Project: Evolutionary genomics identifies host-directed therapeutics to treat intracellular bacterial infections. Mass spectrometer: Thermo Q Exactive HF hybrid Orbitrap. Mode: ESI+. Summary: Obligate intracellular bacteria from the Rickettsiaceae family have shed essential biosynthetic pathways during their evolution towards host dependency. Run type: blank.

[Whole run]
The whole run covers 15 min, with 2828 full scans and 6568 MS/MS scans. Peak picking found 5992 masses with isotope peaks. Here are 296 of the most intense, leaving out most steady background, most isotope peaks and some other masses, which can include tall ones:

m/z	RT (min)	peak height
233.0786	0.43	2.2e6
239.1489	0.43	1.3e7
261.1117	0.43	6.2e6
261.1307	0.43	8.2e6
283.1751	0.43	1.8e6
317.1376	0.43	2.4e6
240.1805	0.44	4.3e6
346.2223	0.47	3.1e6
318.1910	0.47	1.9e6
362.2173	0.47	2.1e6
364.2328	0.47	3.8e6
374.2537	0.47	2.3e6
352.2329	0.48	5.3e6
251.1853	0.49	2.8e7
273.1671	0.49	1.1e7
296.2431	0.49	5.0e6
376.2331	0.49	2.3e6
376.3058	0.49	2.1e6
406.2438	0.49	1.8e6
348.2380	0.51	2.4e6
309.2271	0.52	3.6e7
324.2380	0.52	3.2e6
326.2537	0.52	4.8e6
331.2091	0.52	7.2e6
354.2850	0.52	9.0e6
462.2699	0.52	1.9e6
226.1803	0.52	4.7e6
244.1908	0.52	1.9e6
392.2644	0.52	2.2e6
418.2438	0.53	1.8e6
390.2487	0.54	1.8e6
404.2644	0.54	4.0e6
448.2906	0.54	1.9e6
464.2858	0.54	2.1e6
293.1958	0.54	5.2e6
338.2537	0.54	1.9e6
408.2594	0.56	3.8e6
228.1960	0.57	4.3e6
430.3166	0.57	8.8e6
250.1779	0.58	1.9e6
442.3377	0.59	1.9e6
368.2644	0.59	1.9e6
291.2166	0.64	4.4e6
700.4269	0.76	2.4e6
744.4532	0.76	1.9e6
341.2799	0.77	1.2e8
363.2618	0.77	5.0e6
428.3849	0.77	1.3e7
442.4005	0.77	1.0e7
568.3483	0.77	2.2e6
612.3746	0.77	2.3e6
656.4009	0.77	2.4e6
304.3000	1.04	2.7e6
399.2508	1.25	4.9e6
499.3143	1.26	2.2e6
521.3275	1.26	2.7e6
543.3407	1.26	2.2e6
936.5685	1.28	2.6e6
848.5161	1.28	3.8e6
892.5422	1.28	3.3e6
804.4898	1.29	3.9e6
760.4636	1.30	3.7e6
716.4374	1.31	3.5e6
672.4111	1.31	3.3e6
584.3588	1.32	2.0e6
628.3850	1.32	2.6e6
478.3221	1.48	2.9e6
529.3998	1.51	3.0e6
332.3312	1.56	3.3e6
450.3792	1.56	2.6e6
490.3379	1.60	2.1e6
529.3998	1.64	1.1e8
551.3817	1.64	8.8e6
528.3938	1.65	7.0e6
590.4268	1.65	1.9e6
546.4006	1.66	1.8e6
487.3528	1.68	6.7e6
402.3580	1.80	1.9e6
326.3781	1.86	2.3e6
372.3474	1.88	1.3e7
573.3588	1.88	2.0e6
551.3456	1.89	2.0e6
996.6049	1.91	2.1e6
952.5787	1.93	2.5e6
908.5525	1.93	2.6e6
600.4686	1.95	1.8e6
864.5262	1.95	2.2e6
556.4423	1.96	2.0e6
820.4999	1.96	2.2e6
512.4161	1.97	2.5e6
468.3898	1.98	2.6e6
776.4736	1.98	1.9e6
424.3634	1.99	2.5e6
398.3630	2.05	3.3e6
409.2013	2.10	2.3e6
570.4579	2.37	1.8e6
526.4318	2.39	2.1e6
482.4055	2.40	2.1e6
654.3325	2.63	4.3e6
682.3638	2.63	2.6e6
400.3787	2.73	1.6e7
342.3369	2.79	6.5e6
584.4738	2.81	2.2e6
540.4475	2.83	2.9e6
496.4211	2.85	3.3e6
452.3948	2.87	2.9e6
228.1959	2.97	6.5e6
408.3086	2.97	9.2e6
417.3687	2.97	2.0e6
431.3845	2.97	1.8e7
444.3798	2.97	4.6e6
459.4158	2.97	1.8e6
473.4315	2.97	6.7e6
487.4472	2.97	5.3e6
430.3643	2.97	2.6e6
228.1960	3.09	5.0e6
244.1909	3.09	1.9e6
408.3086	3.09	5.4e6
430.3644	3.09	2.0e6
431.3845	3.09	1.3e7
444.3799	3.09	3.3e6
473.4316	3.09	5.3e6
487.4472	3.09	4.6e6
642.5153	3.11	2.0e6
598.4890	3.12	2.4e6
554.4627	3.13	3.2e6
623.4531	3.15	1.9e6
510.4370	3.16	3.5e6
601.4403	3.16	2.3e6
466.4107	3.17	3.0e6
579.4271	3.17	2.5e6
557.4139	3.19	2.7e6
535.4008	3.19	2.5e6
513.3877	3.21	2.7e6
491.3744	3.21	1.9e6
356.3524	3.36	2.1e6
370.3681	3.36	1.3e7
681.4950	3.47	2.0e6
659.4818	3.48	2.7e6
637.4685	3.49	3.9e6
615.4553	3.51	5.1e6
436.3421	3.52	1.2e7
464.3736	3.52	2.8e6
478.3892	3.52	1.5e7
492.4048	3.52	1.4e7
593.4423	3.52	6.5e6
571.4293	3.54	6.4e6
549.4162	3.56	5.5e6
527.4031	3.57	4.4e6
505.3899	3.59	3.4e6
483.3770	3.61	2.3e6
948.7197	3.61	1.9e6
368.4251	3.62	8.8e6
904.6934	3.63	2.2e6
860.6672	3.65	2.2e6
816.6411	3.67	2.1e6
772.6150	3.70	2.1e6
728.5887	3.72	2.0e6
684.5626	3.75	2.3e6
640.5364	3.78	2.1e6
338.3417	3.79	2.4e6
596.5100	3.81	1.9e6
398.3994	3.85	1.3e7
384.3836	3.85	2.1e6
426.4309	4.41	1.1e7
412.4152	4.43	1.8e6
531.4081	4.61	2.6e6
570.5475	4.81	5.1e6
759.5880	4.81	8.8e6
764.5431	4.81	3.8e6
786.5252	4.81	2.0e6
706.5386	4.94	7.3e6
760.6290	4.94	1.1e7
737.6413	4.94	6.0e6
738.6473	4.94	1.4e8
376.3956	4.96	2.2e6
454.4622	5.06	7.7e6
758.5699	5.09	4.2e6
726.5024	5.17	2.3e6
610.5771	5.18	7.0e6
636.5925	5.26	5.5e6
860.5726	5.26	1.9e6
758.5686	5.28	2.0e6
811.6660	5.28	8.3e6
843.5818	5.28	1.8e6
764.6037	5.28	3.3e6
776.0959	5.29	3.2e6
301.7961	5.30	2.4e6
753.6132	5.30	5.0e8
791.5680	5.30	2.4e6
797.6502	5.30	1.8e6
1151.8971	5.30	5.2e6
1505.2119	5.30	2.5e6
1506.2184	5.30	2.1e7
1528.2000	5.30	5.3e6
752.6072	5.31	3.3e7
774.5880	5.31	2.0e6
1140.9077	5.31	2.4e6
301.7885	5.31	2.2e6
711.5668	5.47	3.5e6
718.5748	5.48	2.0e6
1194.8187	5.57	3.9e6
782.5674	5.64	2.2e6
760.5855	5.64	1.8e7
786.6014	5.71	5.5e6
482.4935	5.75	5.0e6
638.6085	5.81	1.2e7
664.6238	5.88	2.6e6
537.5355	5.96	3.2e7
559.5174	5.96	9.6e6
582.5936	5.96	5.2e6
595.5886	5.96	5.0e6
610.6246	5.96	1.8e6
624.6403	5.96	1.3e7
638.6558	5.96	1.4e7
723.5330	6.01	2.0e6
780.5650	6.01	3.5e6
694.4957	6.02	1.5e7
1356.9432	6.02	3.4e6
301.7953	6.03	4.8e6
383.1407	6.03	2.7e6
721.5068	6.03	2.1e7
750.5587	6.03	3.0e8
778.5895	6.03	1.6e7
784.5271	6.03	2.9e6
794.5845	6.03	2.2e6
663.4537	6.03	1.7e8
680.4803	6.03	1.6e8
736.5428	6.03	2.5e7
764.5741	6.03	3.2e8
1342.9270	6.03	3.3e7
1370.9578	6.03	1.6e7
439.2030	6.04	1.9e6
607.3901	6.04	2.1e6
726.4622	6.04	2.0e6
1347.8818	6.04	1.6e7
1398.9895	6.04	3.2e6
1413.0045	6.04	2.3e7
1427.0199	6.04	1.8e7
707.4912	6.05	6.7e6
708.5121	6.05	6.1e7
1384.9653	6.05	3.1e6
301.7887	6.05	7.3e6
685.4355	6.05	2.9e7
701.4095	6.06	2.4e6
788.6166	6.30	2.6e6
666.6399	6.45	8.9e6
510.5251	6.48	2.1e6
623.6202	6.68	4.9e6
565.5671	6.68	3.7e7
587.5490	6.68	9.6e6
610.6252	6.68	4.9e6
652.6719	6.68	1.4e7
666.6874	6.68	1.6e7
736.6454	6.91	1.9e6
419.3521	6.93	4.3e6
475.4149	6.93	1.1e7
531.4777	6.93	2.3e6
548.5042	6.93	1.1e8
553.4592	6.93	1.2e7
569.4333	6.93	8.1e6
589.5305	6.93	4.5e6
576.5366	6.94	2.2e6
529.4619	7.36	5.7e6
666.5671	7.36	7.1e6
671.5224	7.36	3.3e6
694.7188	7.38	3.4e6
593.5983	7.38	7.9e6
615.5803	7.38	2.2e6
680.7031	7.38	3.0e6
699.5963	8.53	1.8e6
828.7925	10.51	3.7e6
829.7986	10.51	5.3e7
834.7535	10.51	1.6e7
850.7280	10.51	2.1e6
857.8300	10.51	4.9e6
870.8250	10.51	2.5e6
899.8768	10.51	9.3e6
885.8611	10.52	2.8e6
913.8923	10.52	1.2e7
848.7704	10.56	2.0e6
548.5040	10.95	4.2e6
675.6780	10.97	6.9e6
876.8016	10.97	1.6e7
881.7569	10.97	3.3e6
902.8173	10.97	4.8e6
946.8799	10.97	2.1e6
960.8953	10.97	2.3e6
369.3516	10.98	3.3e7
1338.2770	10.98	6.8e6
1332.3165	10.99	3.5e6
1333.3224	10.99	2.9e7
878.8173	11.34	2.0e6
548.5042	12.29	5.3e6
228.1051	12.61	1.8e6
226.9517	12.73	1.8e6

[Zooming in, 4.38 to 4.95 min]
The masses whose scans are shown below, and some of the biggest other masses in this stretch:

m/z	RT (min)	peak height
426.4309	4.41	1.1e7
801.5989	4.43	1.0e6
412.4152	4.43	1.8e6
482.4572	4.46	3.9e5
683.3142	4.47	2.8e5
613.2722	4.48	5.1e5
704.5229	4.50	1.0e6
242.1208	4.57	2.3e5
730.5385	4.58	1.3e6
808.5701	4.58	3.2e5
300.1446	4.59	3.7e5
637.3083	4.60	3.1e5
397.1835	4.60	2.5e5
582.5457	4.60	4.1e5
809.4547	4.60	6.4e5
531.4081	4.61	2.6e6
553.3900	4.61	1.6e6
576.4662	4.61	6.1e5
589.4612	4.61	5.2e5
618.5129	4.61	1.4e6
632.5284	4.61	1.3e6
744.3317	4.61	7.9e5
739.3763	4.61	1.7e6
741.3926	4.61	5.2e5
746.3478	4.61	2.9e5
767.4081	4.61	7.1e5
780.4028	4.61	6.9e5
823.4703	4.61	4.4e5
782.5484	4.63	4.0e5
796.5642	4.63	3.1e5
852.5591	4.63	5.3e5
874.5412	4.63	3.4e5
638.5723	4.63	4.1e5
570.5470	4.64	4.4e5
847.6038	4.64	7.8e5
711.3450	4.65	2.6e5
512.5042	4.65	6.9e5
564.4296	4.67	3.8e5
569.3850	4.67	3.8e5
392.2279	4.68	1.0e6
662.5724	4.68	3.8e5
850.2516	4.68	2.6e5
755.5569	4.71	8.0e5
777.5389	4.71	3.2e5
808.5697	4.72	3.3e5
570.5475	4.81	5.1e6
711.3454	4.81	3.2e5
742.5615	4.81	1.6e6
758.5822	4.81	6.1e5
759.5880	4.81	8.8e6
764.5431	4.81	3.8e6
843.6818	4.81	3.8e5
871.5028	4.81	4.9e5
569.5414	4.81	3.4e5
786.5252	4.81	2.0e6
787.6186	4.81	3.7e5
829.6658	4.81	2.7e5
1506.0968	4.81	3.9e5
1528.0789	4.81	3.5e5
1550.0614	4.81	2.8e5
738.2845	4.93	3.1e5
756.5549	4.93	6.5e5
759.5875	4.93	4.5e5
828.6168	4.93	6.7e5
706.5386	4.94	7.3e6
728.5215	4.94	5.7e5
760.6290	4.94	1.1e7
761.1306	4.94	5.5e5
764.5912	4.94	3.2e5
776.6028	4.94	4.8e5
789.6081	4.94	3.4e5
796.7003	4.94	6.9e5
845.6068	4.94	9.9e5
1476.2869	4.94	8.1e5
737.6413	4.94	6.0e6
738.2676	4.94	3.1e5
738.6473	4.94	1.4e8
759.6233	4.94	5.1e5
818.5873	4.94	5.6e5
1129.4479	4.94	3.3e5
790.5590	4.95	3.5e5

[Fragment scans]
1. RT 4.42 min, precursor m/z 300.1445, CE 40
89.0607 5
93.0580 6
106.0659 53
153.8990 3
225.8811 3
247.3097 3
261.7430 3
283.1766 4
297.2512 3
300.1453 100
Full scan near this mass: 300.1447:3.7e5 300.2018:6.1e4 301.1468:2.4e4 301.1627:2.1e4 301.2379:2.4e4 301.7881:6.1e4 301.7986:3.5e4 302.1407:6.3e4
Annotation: Ranked ion formulas (unconfirmed): C14H22NO6+ 0.58. Assuming C14H22NO6+: assigned product ions: 106.0659 C7H8N+, 89.0607 C4H9O2+.

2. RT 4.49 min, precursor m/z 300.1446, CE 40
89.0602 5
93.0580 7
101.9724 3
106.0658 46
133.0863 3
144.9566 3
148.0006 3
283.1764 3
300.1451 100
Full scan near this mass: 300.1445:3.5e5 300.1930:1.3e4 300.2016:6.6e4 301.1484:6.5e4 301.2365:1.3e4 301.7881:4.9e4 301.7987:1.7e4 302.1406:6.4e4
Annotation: Ranked ion formulas (unconfirmed): C14H22NO6+ 0.71. Assuming C14H22NO6+: assigned product ions: 133.0863 C6H13O3+, 106.0658 C7H8N+, 89.0602 C4H9O2+.

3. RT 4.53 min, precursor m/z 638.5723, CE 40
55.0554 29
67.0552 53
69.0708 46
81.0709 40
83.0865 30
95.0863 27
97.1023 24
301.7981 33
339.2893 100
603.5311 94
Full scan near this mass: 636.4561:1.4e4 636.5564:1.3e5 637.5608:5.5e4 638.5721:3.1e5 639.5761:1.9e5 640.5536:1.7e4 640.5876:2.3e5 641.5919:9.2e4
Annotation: Ion formula C39H76NO5+; adduct and structure open.

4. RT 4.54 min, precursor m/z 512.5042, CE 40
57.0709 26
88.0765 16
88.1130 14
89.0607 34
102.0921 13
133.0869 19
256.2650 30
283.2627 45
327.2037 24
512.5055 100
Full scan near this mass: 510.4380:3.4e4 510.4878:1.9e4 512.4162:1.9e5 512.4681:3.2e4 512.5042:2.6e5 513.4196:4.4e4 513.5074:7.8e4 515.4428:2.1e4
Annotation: Ion formula C32H66NO3+; adduct and structure open. (p = 0.99). Class: Fatty Acyls.
Peak formulas, by exact mass: 57.0709 C4H9+; 256.2650 C16H34NO+; 512.5055 precursor

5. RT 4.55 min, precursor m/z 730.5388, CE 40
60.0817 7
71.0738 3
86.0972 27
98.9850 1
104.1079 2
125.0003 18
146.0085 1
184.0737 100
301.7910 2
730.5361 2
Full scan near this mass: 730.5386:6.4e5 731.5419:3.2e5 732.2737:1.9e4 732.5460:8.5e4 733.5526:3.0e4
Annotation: phosphatidylcholine; PC 32:2; C40H76NO8P; [M+H]+.
Peak formulas, by exact mass: 60.0817 C3H10N+; 86.0972 C5H12N+; 125.0003 C2H6O4P+; 184.0737 C5H15NO4P+; 730.5361 precursor

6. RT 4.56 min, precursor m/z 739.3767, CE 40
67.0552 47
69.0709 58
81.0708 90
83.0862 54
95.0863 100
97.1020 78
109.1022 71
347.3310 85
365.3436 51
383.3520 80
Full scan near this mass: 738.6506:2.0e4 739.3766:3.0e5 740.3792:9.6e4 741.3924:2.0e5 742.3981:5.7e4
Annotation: Small ions: 109.1022 C8H13+, 97.1020 C7H13+, 95.0863 C7H11+, 83.0862 C6H11+, 81.0708 C6H9+, 69.0709 C5H9+.

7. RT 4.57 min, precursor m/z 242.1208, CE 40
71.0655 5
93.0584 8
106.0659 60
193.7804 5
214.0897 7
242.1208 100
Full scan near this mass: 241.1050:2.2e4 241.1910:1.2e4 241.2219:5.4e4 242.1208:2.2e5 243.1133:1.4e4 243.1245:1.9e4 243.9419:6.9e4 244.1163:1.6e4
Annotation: Precursor loses C2H4 to 214.0897. Small ions: 106.0659 C7H8N+. Ranked ion formulas (unconfirmed): C12H20NO2S+ 0.22.

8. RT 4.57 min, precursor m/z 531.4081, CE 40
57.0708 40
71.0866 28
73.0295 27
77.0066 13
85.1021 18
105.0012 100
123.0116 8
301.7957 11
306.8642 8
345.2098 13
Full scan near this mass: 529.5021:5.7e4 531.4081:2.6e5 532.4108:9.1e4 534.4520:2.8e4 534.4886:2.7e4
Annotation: [M+H]+ of C30H58O5S; probably CCCCCCCCCCCCOC(=O)CCSCCC(=O)OCCCCCCC(O)CCCCC or a near isomer. (p = 0.85). Class: Carboxylic acids and derivatives.
Peak formulas, by exact mass: 57.0708 C4H9+; 71.0866 C5H11+; 73.0295 C3H5O2+; 77.0066 C2H5OS+; 85.1021 C6H13+; 105.0012 C3H5O2S+; 123.0116 C3H7O3S+

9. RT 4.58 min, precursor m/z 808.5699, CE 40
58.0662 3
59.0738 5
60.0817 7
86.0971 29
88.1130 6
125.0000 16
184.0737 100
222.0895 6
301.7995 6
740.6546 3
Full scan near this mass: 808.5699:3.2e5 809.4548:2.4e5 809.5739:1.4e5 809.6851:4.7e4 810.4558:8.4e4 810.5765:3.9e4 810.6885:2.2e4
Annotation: [M+H]+ of C42H82NO11P; a weak lead is CCCCCCCCCCCCCCCC(=O)OCC(COP(=O)([O-])OCC[N+](C)(C)C)OC(=O)CCCCCCCC1OOC(CCCCCCCC)O1 or something close to it. (p = 0.53). Class: Glycerophospholipids.
Chance of each structure for C42H82NO11P [M+H]+: CCCCCCCCCCCCCCCC(=O)OCC(COP(=O)([O-])OCC[N+](C)(C)C)OC(=O)CCCCCCCC1OOC(CCCCCCCC)O1 33%; other 67%
Peak formulas, by exact mass: 60.0817 C3H10N+; 86.0971 C5H12N+; 88.1130 C5H14N+; 125.0000 C2H6O4P+; 184.0737 C5H15NO4P+; 222.0895 C8H17NO4P+

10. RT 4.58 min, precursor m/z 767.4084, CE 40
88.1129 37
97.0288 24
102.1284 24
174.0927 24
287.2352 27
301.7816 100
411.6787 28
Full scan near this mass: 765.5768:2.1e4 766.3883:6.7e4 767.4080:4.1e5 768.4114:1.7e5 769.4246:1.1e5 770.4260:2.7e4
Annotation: Small ions: 102.1284 C6H16N+, 97.0288 C5H5O2+, 88.1129 C5H14N+.

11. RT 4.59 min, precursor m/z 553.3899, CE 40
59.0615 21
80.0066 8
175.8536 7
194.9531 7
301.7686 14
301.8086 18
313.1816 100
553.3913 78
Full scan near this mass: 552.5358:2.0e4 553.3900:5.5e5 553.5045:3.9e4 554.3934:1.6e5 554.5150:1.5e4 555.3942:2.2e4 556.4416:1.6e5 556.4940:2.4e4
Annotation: Comes out with scan 8, and together they fit one molecule, C30H58O5S, as [M+H]+ there and [M+Na]+ here. The ion is then C30H58NaO5S+.

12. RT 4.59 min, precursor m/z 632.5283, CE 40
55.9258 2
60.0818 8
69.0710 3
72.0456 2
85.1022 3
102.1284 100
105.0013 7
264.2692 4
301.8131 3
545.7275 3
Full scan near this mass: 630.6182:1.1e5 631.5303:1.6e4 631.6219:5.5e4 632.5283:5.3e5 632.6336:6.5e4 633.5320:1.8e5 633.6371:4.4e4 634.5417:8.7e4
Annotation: Small ions: 102.1284 C6H16N+.

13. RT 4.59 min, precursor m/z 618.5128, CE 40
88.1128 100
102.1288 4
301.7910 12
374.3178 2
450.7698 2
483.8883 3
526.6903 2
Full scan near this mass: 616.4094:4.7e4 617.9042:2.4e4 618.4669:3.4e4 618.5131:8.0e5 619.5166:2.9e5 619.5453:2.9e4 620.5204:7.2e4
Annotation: Small ions: 88.1128 C5H14N+. Ranked ion formulas (unconfirmed): C35H72NO5S+ 0.08.

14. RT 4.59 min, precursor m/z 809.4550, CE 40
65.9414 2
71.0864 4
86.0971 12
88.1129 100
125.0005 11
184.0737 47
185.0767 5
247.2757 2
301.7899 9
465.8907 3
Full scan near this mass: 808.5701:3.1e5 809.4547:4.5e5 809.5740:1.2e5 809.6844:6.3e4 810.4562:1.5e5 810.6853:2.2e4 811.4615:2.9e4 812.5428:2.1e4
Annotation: Small ions: 88.1129 C5H14N+, 86.0971 C5H12N+.

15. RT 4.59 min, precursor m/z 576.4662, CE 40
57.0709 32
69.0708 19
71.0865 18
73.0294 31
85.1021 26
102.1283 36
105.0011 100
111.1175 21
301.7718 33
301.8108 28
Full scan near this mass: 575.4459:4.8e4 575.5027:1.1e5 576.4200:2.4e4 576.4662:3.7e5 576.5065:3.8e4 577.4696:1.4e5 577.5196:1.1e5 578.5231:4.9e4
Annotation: Small ions: 111.1175 C8H15+, 102.1283 C6H16N+, 85.1021 C6H13+, 73.0294 C3H5O2+, 71.0865 C5H11+, 69.0708 C5H9+.

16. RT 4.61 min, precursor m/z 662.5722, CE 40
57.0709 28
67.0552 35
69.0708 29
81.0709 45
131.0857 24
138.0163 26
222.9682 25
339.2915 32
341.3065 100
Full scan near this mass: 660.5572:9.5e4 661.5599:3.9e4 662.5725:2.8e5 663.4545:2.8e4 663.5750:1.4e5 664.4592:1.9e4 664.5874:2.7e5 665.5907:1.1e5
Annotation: Likely formula C41H72O5 ([M+NH4]+, ion C41H76NO5+). (p = 0.81).
Peak formulas, by exact mass: 57.0709 C4H9+; 67.0552 C5H7+; 69.0708 C5H9+; 81.0709 C6H9+; 131.0857 C10H11+; 339.2915 C21H39O3+; 341.3065 C21H41O3+

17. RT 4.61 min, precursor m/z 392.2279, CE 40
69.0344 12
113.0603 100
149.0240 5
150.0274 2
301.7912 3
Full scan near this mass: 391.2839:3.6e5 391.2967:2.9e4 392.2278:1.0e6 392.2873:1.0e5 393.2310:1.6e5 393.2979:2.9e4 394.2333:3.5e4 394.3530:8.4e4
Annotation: [M+NH4]+ of C18H30O8; a weak lead is C=C(C)C(=O)OCCOCCOCCOCCOCCOC(=O)C(=C)C or something close to it. (p = 0.52).
Chance of each structure for C18H30O8 [M+NH4]+: C=C(C)C(=O)OCCOCCOCCOCCOCCOC(=O)C(=C)C 37%; other 63%
Peak formulas, by exact mass: 69.0344 C4H5O+; 113.0603 C6H9O2+; 149.0240 C8H5O3+

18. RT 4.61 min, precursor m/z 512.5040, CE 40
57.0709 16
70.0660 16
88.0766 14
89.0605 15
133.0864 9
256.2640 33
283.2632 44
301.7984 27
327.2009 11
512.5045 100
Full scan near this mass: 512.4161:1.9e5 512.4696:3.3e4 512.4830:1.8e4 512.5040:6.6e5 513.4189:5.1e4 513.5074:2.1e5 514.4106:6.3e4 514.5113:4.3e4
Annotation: Ion formula C32H66NO3+; adduct and structure open.

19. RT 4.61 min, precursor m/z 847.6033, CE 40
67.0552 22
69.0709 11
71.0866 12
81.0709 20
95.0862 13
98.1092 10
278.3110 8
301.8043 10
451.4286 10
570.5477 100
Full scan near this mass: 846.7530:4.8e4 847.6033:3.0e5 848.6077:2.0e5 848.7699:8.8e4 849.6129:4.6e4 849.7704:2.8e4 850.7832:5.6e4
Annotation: Small ions: 95.0862 C7H11+, 81.0709 C6H9+.

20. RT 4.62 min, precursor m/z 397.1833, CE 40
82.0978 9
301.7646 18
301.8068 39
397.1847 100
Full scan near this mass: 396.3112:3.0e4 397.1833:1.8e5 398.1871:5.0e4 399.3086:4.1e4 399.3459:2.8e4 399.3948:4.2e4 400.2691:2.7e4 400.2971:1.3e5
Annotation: Ion formula C18H30NaO8+; adduct and structure open. Another ion of the same compound would help confirm this.

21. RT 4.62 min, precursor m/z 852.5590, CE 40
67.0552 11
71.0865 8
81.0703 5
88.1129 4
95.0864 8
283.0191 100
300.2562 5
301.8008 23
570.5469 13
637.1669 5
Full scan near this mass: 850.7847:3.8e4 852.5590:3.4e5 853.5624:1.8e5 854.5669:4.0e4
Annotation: Ion formula C43H83NO13P+; adduct and structure open. This scan alone may not settle the call.

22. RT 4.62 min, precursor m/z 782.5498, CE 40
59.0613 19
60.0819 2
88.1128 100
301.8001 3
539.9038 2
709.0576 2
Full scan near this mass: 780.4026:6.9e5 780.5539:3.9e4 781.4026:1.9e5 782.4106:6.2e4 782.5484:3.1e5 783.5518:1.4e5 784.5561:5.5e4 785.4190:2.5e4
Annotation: Small ions: 88.1128 C5H14N+, 59.0613 C2H7N2+.

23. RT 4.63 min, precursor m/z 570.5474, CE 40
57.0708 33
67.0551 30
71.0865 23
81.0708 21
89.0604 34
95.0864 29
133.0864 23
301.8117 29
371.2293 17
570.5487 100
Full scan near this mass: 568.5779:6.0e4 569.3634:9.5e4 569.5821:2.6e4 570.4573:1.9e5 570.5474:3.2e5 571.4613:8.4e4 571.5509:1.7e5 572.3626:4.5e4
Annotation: Small ions: 133.0864 C6H13O3+, 95.0864 C7H11+, 89.0604 C4H9O2+, 81.0708 C6H9+, 71.0865 C5H11+, 67.0551 C5H7+. Possible markers: 133.0864 (polyethylene glycol unit), 89.0604 (polyethylene glycol unit).

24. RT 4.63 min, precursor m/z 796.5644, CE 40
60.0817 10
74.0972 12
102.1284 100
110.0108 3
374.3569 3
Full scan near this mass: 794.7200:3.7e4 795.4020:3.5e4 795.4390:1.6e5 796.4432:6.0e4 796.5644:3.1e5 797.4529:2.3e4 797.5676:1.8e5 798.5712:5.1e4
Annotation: Small ions: 102.1284 C6H16N+, 74.0972 C4H12N+.

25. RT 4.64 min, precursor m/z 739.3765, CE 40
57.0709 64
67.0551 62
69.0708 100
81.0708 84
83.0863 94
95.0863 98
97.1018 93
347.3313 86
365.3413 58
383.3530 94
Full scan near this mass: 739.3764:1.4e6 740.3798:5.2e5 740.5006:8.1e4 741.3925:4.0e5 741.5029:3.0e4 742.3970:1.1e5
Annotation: Small ions: 97.1018 C7H13+, 95.0863 C7H11+, 83.0863 C6H11+, 81.0708 C6H9+, 69.0708 C5H9+, 67.0551 C5H7+.

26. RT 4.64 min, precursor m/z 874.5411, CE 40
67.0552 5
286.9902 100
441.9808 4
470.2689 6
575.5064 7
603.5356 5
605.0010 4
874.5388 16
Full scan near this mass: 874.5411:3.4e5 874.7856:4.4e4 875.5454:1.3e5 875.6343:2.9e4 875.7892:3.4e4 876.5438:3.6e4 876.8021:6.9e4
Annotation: Ion formula C43H82NNaO13P+; adduct and structure open. Another ion of the same compound would help confirm this.

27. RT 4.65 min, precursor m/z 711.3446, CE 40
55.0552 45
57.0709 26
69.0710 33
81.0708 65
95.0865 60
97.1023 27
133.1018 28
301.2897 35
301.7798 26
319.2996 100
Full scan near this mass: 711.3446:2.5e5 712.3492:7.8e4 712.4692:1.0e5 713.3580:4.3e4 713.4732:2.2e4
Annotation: Small ions: 133.1018 C10H13+, 97.1023 C7H13+, 95.0865 C7H11+, 81.0708 C6H9+.

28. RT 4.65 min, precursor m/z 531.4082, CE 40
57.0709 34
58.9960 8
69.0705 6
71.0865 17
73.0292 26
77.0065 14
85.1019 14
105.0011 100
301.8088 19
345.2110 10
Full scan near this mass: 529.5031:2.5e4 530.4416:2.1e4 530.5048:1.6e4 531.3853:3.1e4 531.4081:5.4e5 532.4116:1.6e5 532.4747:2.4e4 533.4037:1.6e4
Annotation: [M+H]+ of C30H58O5S; probably CCCCCCCCCCCCOC(=O)CCSCCC(=O)OCCCCCCC(O)CCCCC or a near isomer. (p = 0.85). Class: Carboxylic acids and derivatives.
Peak formulas, by exact mass: 57.0709 C4H9+; 58.9960 C2H3S+; 69.0705 C5H9+; 71.0865 C5H11+; 73.0292 C3H5O2+; 77.0065 C2H5OS+; 85.1019 C6H13+; 105.0011 C3H5O2S+; 345.2110 C18H33O4S+ (C12H26O lost)

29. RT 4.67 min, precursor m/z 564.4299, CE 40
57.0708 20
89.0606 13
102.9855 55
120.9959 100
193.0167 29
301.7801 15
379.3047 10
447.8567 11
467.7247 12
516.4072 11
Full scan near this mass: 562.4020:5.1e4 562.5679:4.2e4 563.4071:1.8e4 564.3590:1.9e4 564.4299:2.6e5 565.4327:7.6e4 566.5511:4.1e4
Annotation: Likely formula C30H58O6S ([M+NH4]+, ion C30H62NO6S+). (p = 0.79).
Chance of each structure for C30H58O6S [M+NH4]+: Propanoic acid, 3,3'-sulfonylbis-, didodecyl ester, CCCCCCCCCCCCOC(=O)CCS(=O)(=O)CCC(=O)OCCCCCCCCCCCC 46%; other 54%
Peak formulas, by exact mass: 57.0708 C4H9+; 102.9855 C3H3O2S+; 120.9959 C3H5O3S+

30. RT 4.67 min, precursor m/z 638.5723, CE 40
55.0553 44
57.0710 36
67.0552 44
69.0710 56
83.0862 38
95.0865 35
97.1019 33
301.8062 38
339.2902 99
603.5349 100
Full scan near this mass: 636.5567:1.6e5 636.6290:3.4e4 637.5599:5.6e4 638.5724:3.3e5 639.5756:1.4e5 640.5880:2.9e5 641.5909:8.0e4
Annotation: Ion formula C39H76NO5+; adduct and structure open.

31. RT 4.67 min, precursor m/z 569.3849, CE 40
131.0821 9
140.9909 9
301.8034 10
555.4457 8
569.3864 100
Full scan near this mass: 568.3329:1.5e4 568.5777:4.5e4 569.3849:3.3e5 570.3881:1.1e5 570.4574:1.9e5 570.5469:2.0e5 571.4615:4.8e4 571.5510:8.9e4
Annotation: Comes out with scan 29, and the two masses fit one molecule, C30H58O6S, as [M+NH4]+ there and [M+Na]+ here. So this ion is probably C30H58NaO6S+.

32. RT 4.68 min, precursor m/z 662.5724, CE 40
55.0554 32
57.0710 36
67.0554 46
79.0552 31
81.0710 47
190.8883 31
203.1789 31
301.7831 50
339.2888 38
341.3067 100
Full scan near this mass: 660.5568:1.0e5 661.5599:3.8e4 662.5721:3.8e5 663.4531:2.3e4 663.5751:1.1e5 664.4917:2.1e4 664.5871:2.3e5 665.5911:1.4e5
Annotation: Likely formula C41H72O5 ([M+NH4]+, ion C41H76NO5+). (p = 0.83).
Peak formulas, by exact mass: 55.0554 C4H7+; 57.0710 C4H9+; 67.0554 C5H7+; 79.0552 C6H7+; 81.0710 C6H9+; 341.3067 C21H41O3+

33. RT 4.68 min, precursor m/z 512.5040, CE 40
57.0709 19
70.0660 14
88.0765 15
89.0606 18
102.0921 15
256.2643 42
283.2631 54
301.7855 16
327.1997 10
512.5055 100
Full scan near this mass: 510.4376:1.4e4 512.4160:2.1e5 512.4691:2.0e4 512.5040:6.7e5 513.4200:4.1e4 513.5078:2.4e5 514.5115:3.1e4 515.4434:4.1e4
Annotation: Ion formula C32H66NO3+; adduct and structure open. (p = 0.99). Class: Fatty Acyls.
Peak formulas, by exact mass: 57.0709 C4H9+; 256.2643 C16H34NO+; 512.5055 precursor

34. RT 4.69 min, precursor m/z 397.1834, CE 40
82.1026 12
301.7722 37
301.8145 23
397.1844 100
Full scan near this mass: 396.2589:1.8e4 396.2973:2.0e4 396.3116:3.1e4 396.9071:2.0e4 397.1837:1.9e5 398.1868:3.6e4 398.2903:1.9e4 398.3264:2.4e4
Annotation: Ion formula C18H30NaO8+; adduct and structure open. Another ion of the same compound would help confirm this.

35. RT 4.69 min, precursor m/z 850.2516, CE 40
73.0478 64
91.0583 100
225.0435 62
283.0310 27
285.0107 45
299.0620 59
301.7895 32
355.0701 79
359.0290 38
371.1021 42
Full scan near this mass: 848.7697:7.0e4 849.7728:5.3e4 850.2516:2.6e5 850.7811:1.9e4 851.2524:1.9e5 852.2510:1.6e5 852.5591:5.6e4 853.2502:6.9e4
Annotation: Reads as siloxane background ion. (p = 0.95)

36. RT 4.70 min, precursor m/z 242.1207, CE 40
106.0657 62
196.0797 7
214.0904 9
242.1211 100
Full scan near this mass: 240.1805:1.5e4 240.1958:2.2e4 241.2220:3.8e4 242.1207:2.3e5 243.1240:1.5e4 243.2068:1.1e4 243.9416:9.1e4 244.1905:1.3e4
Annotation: Likely formula C12H19NO2S ([M+H]+, ion C12H20NO2S+). This scan alone may not settle the call. (p = 0.73).
Peak formulas, by exact mass: 106.0657 C7H8N+ (C5H12O2S lost); 196.0797 C10H14NOS+ (C2H6O lost); 214.0904 C10H16NO2S+ (C2H4 lost); 242.1211 precursor

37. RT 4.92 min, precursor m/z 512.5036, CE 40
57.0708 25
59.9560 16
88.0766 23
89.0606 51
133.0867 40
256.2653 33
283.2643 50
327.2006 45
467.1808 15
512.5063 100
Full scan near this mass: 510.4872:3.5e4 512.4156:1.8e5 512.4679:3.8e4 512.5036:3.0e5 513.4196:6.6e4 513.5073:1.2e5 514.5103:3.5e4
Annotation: Ion formula C32H66NO3+; adduct and structure open. (p = 0.97). Class: Fatty Acyls. This scan alone may not settle the call.
Peak formulas, by exact mass: 57.0708 C4H9+; 256.2653 C16H34NO+; 283.2643 C18H35O2+; 512.5063 precursor

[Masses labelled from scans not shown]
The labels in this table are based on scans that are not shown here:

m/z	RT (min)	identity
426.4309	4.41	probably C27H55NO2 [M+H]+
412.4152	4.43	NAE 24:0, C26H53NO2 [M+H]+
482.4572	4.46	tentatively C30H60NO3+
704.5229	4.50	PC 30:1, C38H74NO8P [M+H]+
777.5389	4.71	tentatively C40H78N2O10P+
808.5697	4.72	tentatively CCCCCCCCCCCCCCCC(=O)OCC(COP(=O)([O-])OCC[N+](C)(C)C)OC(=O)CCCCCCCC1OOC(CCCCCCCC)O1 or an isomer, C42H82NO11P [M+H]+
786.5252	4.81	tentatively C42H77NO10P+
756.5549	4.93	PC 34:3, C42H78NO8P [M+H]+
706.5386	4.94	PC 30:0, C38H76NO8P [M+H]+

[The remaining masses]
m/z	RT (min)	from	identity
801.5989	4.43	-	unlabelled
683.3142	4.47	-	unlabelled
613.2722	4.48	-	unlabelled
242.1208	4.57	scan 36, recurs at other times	probably C12H19NO2S [M+H]+ (perhaps background, or a peak's tail)
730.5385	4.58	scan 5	PC 32:2, C40H76NO8P [M+H]+
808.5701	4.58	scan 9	tentatively CCCCCCCCCCCCCCCC(=O)OCC(COP(=O)([O-])OCC[N+](C)(C)C)OC(=O)CCCCCCCC1OOC(CCCCCCCC)O1 or an isomer, C42H82NO11P [M+H]+
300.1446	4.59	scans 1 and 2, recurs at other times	unlabelled (perhaps background, or a peak's tail)
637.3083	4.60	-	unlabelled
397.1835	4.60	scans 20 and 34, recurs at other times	probably C18H30NaO8+ (perhaps background, or a peak's tail)
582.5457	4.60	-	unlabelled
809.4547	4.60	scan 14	unlabelled
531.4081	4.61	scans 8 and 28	likely CCCCCCCCCCCCOC(=O)CCSCCC(=O)OCCCCCCC(O)CCCCC or an isomer, C30H58O5S [M+H]+, usually a lab contaminant
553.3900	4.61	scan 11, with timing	probably [M+Na]+ of the molecule that gives 531.4081 (likely CCCCCCCCCCCCOC(=O)CCSCCC(=O)OCCCCCCC(O)CCCCC or an isomer), usually a lab contaminant
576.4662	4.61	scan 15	unlabelled
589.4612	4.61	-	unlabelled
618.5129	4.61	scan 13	unlabelled
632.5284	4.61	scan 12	unlabelled
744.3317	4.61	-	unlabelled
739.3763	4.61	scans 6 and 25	unlabelled
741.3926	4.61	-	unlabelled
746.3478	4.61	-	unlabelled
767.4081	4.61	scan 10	unlabelled
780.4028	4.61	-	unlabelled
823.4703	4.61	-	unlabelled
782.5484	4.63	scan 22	unlabelled
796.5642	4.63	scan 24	unlabelled
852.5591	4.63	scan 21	probably C43H83NO13P+
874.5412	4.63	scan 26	probably C43H82NNaO13P+
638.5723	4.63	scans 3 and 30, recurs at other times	probably C39H76NO5+ (perhaps background, or a peak's tail)
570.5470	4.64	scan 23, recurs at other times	unlabelled (perhaps background, or a peak's tail)
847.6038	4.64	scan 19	unlabelled
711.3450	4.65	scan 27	unlabelled
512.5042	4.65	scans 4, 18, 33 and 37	C32H66NO3+
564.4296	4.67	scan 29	probably C30H58O6S [M+NH4]+
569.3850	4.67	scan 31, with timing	probably [M+Na]+ of the molecule that gives 564.4296 (C30H58O6S)
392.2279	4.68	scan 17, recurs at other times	tentatively C=C(C)C(=O)OCCOCCOCCOCCOCCOC(=O)C(=C)C or an isomer, C18H30O8 [M+NH4]+, usually a lab contaminant (perhaps background, or a peak's tail)
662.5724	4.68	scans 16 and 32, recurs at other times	probably C41H72O5 [M+NH4]+ (perhaps background, or a peak's tail)
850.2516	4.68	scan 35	probably a siloxane background ion
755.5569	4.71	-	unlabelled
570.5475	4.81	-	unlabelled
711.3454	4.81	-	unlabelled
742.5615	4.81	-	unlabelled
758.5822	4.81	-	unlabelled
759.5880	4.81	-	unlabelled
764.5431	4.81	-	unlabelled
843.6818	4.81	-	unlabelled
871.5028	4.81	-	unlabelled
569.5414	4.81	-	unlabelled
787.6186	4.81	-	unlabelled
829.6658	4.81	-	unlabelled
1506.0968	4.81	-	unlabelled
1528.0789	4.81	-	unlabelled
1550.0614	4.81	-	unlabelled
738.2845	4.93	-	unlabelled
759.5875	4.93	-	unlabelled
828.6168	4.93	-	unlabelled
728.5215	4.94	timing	probably [M+Na]+ of the molecule that gives 706.5386 (PC 30:0)
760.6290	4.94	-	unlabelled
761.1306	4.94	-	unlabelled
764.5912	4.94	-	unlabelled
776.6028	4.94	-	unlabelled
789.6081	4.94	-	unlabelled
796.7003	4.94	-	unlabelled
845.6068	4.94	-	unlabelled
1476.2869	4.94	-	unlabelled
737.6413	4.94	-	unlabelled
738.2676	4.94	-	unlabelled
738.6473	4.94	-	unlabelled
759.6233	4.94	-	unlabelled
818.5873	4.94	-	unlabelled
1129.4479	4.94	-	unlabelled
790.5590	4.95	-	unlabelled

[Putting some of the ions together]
- At 4.61 min, 2 masses probably come from one molecule, likely CCCCCCCCCCCCOC(=O)CCSCCC(=O)OCCCCCCC(O)CCCCC or an isomer (C30H58O5S), usually a lab contaminant: 531.4081 [M+H]+ and 553.3900 [M+Na]+.
- At 4.67 min, 2 masses probably come from one molecule, C30H58O6S: 564.4296 [M+NH4]+ and 569.3850 [M+Na]+.
- At 4.94 min, 2 masses probably come from one molecule, PC 30:0 (C38H76NO8P): 706.5386 [M+H]+ and 728.5215 [M+Na]+.